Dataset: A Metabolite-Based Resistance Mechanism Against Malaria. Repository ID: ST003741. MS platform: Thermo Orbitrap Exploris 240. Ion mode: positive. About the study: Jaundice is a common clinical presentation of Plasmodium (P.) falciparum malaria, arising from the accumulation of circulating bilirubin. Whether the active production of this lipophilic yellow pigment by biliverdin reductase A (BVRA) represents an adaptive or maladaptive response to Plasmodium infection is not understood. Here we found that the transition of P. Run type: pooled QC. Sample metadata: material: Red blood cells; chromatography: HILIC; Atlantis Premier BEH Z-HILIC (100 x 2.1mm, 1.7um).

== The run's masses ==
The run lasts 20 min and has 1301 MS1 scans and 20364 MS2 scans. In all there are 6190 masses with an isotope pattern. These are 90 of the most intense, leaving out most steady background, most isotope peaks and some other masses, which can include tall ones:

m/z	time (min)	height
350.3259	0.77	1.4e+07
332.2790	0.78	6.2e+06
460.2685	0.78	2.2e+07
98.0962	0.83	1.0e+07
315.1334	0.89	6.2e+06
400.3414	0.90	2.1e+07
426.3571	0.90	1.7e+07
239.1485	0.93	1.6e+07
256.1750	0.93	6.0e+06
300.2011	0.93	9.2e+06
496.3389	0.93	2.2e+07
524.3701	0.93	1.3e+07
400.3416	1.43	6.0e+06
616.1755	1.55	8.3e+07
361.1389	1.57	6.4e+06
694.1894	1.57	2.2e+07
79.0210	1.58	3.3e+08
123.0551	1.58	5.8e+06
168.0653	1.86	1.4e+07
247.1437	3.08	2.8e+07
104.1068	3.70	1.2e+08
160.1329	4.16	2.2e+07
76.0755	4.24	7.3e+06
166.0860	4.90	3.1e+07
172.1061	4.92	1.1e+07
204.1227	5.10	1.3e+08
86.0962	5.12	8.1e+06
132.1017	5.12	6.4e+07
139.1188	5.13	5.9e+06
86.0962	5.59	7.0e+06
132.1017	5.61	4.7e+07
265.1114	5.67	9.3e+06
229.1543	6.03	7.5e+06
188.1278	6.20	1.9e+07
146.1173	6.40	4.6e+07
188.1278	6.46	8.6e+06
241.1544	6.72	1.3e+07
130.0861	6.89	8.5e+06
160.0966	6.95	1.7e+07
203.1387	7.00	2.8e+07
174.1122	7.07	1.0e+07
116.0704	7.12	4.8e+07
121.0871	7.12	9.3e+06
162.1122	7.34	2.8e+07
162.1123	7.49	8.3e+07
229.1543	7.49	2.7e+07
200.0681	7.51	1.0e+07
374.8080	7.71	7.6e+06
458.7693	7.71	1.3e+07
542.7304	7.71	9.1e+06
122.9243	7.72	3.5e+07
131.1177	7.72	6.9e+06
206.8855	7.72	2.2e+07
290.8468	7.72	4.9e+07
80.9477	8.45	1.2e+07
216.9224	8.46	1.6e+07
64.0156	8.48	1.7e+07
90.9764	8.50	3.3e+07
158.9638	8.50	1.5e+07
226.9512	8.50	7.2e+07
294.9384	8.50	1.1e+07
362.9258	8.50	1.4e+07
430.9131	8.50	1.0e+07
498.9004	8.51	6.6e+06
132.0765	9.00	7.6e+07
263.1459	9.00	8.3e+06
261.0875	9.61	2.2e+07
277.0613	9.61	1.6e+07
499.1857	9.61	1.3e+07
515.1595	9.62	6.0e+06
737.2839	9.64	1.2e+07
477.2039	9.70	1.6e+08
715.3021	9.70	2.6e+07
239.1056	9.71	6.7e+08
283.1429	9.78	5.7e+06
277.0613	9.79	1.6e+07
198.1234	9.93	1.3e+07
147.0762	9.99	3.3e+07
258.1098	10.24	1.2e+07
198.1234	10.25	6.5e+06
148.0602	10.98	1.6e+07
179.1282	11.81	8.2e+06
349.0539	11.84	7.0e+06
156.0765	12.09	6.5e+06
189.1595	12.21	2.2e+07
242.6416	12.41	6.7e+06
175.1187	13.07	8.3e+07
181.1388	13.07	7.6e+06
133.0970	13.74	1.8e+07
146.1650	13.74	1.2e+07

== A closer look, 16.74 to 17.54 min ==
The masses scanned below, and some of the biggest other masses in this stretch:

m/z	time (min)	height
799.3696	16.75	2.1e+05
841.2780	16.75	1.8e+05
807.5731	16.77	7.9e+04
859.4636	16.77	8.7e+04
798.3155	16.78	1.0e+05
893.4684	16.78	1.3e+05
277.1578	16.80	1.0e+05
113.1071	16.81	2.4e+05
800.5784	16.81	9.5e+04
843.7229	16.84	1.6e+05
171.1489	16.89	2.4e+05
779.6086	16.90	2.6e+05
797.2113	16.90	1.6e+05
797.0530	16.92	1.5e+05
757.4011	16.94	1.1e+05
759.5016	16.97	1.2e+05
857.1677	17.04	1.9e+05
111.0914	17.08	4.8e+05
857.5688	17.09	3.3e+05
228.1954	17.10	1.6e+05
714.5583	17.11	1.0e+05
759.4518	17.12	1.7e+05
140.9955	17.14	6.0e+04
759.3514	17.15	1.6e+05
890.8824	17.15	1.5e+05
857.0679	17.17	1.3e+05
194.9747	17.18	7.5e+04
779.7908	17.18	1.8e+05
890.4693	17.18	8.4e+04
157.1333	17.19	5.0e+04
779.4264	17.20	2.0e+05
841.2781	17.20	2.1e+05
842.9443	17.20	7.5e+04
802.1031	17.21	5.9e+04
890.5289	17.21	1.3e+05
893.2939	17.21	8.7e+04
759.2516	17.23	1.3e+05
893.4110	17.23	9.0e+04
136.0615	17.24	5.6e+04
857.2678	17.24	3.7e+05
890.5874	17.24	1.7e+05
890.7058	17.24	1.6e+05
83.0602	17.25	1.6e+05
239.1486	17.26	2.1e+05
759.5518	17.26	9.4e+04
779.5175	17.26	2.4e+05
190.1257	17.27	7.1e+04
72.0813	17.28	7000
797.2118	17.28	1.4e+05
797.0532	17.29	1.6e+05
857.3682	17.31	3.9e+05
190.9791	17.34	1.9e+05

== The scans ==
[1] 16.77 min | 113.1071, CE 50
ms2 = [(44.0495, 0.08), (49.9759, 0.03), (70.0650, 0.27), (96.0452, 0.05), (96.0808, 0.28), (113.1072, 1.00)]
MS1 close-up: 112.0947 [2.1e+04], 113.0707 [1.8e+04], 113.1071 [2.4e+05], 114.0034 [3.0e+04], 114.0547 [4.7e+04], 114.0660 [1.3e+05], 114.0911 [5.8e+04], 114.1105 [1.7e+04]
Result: Ion formula C6H13N2+; adduct and structure open.
Fragment ions: 44.0495: C2H6N+ loss of C4H7N; 70.0650: C4H8N+ loss of C2H5N; 96.0808: C6H10N+ loss of NH3; 113.1072: precursor
Possible structures for C6H12N2 [M+H]+ (probability): 2,4,5-trimethyl-2,3-dihydro-1H-imidazole, CC1=C(C)NC(C)N1 6%; 5,6-dimethyl-1,2,3,6-tetrahydropyrazine, CC1=NCCNC1C 6%; 1,2,3,6,7,8-hexahydro-1,4-diazocine, C1=NCCNCCC1 6%; 1-[(2R)-pyrrolidin-2-yl]ethanimine, CC(=N)C1CCCN1 3%; not listed 79%

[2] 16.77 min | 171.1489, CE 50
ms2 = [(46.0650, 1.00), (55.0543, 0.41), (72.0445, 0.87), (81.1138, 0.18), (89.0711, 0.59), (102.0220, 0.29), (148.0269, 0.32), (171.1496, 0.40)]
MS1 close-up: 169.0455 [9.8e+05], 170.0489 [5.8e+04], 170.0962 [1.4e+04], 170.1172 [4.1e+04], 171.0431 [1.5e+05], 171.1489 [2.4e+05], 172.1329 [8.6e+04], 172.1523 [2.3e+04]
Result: Ion C9H19N2O+, likely [M+H]+ of C9H18N2O; structure open.
Fragment ions: 46.0650: C2H8N+ loss of C7H11NO; 55.0543: C4H7+ loss of C5H12N2O; 72.0445: C3H6NO+ loss of C6H13N; 89.0711: C3H9N2O+ loss of C6H10; 171.1496: precursor
Possible structures for C9H18N2O [M+H]+ (probability): 3-Cyclohexyl-1,1-dimethylurea, CN(C)C(=O)NC1CCCCC1 30%; not listed 70%

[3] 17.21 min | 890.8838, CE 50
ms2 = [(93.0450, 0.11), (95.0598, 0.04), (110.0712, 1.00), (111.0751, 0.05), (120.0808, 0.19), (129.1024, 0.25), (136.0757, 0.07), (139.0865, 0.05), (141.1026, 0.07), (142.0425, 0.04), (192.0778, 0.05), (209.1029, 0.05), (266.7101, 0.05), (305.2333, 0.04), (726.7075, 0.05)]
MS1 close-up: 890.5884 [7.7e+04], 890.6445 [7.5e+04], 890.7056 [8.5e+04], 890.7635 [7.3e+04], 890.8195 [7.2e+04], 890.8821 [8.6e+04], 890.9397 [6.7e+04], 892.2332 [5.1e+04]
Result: Not annotated. The spectrum may be mixed.

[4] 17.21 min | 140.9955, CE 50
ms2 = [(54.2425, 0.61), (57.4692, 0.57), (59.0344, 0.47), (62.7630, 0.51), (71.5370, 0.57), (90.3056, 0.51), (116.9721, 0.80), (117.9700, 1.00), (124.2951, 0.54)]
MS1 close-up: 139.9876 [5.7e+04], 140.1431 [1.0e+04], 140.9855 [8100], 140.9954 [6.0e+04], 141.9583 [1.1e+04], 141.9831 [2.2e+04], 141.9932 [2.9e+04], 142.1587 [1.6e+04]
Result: Reads as inorganic or metal-containing ion. A better scan would help confirm this.

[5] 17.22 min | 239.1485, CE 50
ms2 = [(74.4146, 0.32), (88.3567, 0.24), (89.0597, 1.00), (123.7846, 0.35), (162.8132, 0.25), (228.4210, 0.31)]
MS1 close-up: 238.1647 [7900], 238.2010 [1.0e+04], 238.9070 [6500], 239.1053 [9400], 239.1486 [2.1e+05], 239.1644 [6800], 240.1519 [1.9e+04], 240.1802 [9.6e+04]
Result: Ion formula C10H23O6+; adduct and structure open. A better scan would help confirm this. Much of the strong signal is not assigned to this ion.

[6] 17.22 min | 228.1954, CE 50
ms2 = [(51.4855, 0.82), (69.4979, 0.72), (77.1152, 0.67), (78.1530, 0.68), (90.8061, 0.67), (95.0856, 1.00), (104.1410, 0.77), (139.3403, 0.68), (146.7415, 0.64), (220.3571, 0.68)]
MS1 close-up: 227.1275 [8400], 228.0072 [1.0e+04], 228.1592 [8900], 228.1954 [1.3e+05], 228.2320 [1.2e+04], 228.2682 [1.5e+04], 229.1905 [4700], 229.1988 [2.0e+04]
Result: Ion formula C13H26NO2+; adduct and structure open. A better scan would help confirm this. Much of the strong signal is not assigned to this ion.

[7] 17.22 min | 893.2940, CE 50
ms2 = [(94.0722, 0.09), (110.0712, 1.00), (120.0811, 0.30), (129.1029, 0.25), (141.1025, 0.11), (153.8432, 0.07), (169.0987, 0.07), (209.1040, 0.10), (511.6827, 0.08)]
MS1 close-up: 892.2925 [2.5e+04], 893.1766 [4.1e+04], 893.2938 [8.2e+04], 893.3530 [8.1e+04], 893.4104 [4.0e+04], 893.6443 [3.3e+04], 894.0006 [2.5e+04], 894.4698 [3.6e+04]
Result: No annotation. The spectrum may be mixed.

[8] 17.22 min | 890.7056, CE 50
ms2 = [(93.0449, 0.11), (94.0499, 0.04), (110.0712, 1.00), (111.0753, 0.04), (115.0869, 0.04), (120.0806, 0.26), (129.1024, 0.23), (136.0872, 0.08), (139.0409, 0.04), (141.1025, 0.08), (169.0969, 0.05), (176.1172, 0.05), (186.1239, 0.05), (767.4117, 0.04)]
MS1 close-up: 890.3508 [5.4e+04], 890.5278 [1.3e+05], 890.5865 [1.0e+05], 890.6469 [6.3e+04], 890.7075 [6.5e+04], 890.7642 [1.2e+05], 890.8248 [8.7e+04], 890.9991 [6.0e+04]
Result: No annotation. The spectrum may be mixed.

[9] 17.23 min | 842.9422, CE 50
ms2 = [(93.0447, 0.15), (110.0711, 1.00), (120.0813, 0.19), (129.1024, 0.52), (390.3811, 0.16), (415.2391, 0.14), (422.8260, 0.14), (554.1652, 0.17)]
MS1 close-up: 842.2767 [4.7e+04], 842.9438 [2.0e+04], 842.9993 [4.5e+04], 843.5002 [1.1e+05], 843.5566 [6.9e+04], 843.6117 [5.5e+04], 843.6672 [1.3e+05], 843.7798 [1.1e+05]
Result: No annotation. The spectrum may be mixed.

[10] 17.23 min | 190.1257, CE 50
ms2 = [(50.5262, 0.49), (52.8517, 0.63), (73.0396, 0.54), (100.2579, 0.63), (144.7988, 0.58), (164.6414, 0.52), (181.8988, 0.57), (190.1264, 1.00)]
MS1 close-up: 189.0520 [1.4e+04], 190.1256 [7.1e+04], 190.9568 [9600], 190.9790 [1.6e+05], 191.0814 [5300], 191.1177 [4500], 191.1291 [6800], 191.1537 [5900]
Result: Ion formula C9H20NOS+; adduct and structure open. A better scan would help confirm this. Much of the strong signal is not assigned to this ion.

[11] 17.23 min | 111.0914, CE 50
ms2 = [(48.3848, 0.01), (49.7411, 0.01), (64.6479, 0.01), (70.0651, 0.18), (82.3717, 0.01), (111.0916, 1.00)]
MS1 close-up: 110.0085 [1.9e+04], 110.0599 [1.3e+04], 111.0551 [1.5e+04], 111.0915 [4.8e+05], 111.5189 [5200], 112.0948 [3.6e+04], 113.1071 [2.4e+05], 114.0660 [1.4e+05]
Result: Ion formula C6H11N2+; adduct and structure open. A better scan would help confirm this.
Fragment ions: 70.0651: C4H8N+ loss of C2H3N; 111.0916: precursor

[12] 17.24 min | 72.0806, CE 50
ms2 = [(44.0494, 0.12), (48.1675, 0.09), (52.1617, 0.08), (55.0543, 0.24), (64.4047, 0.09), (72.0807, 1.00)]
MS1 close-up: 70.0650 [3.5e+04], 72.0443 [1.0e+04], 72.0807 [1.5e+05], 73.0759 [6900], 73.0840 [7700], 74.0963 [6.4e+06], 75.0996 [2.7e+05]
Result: Ion C4H10N+, likely [M+H]+ of C4H9N; structure open.
Fragment ions: 44.0494: C2H6N+ loss of C2H4; 55.0543: C4H7+ loss of NH3; 72.0807: precursor
Possible structures (probability): Pyrrolidine, C1CCNC1 as [M+H]+ 22%; 1-aminobutan-2-ol, CCC(O)CN as [M+H-H2O]+ 3%; not listed 75%

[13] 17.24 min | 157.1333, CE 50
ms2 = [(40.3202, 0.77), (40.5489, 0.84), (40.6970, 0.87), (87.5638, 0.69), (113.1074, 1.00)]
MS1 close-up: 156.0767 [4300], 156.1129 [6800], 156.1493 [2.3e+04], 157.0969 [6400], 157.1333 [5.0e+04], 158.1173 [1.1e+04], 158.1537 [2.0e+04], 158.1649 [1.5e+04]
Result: Ion formula C8H17N2O+; adduct and structure open. A better scan would help confirm this. Much of the strong signal is not assigned to this ion.

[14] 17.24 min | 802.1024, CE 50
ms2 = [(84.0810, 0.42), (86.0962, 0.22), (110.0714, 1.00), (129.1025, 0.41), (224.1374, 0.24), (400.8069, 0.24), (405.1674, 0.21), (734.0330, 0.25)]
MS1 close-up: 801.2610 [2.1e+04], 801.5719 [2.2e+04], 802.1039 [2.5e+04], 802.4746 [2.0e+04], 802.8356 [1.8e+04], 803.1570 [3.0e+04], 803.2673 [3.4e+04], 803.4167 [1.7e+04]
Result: No confident match or formula. The spectrum may be mixed.

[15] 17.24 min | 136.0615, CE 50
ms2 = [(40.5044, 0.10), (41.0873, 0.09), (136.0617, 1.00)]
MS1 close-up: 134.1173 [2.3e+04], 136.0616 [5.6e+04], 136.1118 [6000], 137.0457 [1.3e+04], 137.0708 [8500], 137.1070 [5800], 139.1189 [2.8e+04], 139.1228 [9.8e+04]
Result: Ion formula probably C5H6N5+. A better scan would help confirm this.

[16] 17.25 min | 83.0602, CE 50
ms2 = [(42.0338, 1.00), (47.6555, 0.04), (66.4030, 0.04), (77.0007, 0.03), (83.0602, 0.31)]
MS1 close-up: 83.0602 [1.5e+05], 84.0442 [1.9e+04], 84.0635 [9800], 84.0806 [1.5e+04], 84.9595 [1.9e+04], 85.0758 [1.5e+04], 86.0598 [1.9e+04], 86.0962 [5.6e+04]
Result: Ion formula C4H7N2+; adduct and structure open. A better scan would help confirm this.
Fragment ions: 42.0338: C2H4N+ loss of C2H3N; 83.0602: precursor

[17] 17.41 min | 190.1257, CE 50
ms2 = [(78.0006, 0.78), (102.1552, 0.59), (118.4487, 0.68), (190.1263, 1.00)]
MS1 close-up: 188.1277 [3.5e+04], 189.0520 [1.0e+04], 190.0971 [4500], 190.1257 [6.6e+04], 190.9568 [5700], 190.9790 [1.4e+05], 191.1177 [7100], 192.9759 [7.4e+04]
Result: Ion formula C9H20NOS+; adduct and structure open. A better scan would help confirm this.

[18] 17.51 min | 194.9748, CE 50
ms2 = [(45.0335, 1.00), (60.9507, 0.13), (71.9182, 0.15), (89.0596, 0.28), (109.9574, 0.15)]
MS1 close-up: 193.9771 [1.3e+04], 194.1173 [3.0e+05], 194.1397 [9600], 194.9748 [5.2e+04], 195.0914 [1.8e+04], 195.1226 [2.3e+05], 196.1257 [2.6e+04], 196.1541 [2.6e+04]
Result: Unknown. The spectrum may be mixed.

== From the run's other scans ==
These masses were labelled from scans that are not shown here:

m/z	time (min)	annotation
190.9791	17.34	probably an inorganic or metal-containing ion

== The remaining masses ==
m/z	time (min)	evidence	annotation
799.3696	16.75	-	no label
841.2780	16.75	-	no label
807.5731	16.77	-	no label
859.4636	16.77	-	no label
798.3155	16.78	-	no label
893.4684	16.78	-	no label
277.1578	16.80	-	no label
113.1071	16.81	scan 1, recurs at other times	C6H13N2+ (perhaps background, or a peak's tail)
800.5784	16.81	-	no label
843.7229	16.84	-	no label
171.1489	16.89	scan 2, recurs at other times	probably C9H18N2O [M+H]+ (perhaps background, or a peak's tail)
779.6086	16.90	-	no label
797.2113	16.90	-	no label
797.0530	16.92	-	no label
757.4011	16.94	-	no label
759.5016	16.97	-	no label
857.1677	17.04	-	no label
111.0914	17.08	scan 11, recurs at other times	probably C6H11N2+ (perhaps background, or a peak's tail)
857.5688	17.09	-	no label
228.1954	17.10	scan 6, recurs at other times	probably C13H26NO2+ (the spectrum may be mixed) (perhaps background, or a peak's tail)
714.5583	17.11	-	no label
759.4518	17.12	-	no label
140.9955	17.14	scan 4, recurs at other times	probably an inorganic or metal-containing ion (perhaps background, or a peak's tail)
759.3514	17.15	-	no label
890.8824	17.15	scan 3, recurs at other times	no label (perhaps background, or a peak's tail)
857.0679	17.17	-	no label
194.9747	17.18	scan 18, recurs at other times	no label (perhaps background, or a peak's tail)
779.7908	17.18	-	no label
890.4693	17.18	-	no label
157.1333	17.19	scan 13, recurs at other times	probably C8H17N2O+ (the spectrum may be mixed) (perhaps background, or a peak's tail)
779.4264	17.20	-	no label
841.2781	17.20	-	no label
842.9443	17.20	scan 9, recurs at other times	no label (perhaps background, or a peak's tail)
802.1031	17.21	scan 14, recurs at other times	no label (perhaps background, or a peak's tail)
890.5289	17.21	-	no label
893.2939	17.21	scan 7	no label
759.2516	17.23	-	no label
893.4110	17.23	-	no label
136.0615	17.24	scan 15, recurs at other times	tentatively C5H6N5+ (perhaps background, or a peak's tail)
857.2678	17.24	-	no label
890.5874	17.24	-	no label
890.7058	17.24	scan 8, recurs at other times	no label (perhaps background, or a peak's tail)
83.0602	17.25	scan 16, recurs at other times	probably C4H7N2+ (perhaps background, or a peak's tail)
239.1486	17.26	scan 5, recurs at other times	probably C10H23O6+ (the spectrum may be mixed) (perhaps background, or a peak's tail)
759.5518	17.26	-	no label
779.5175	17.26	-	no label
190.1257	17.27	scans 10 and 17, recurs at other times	probably C9H20NOS+ (the spectrum may be mixed) (perhaps background, or a peak's tail)
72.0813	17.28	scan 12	probably C4H9N [M+H]+
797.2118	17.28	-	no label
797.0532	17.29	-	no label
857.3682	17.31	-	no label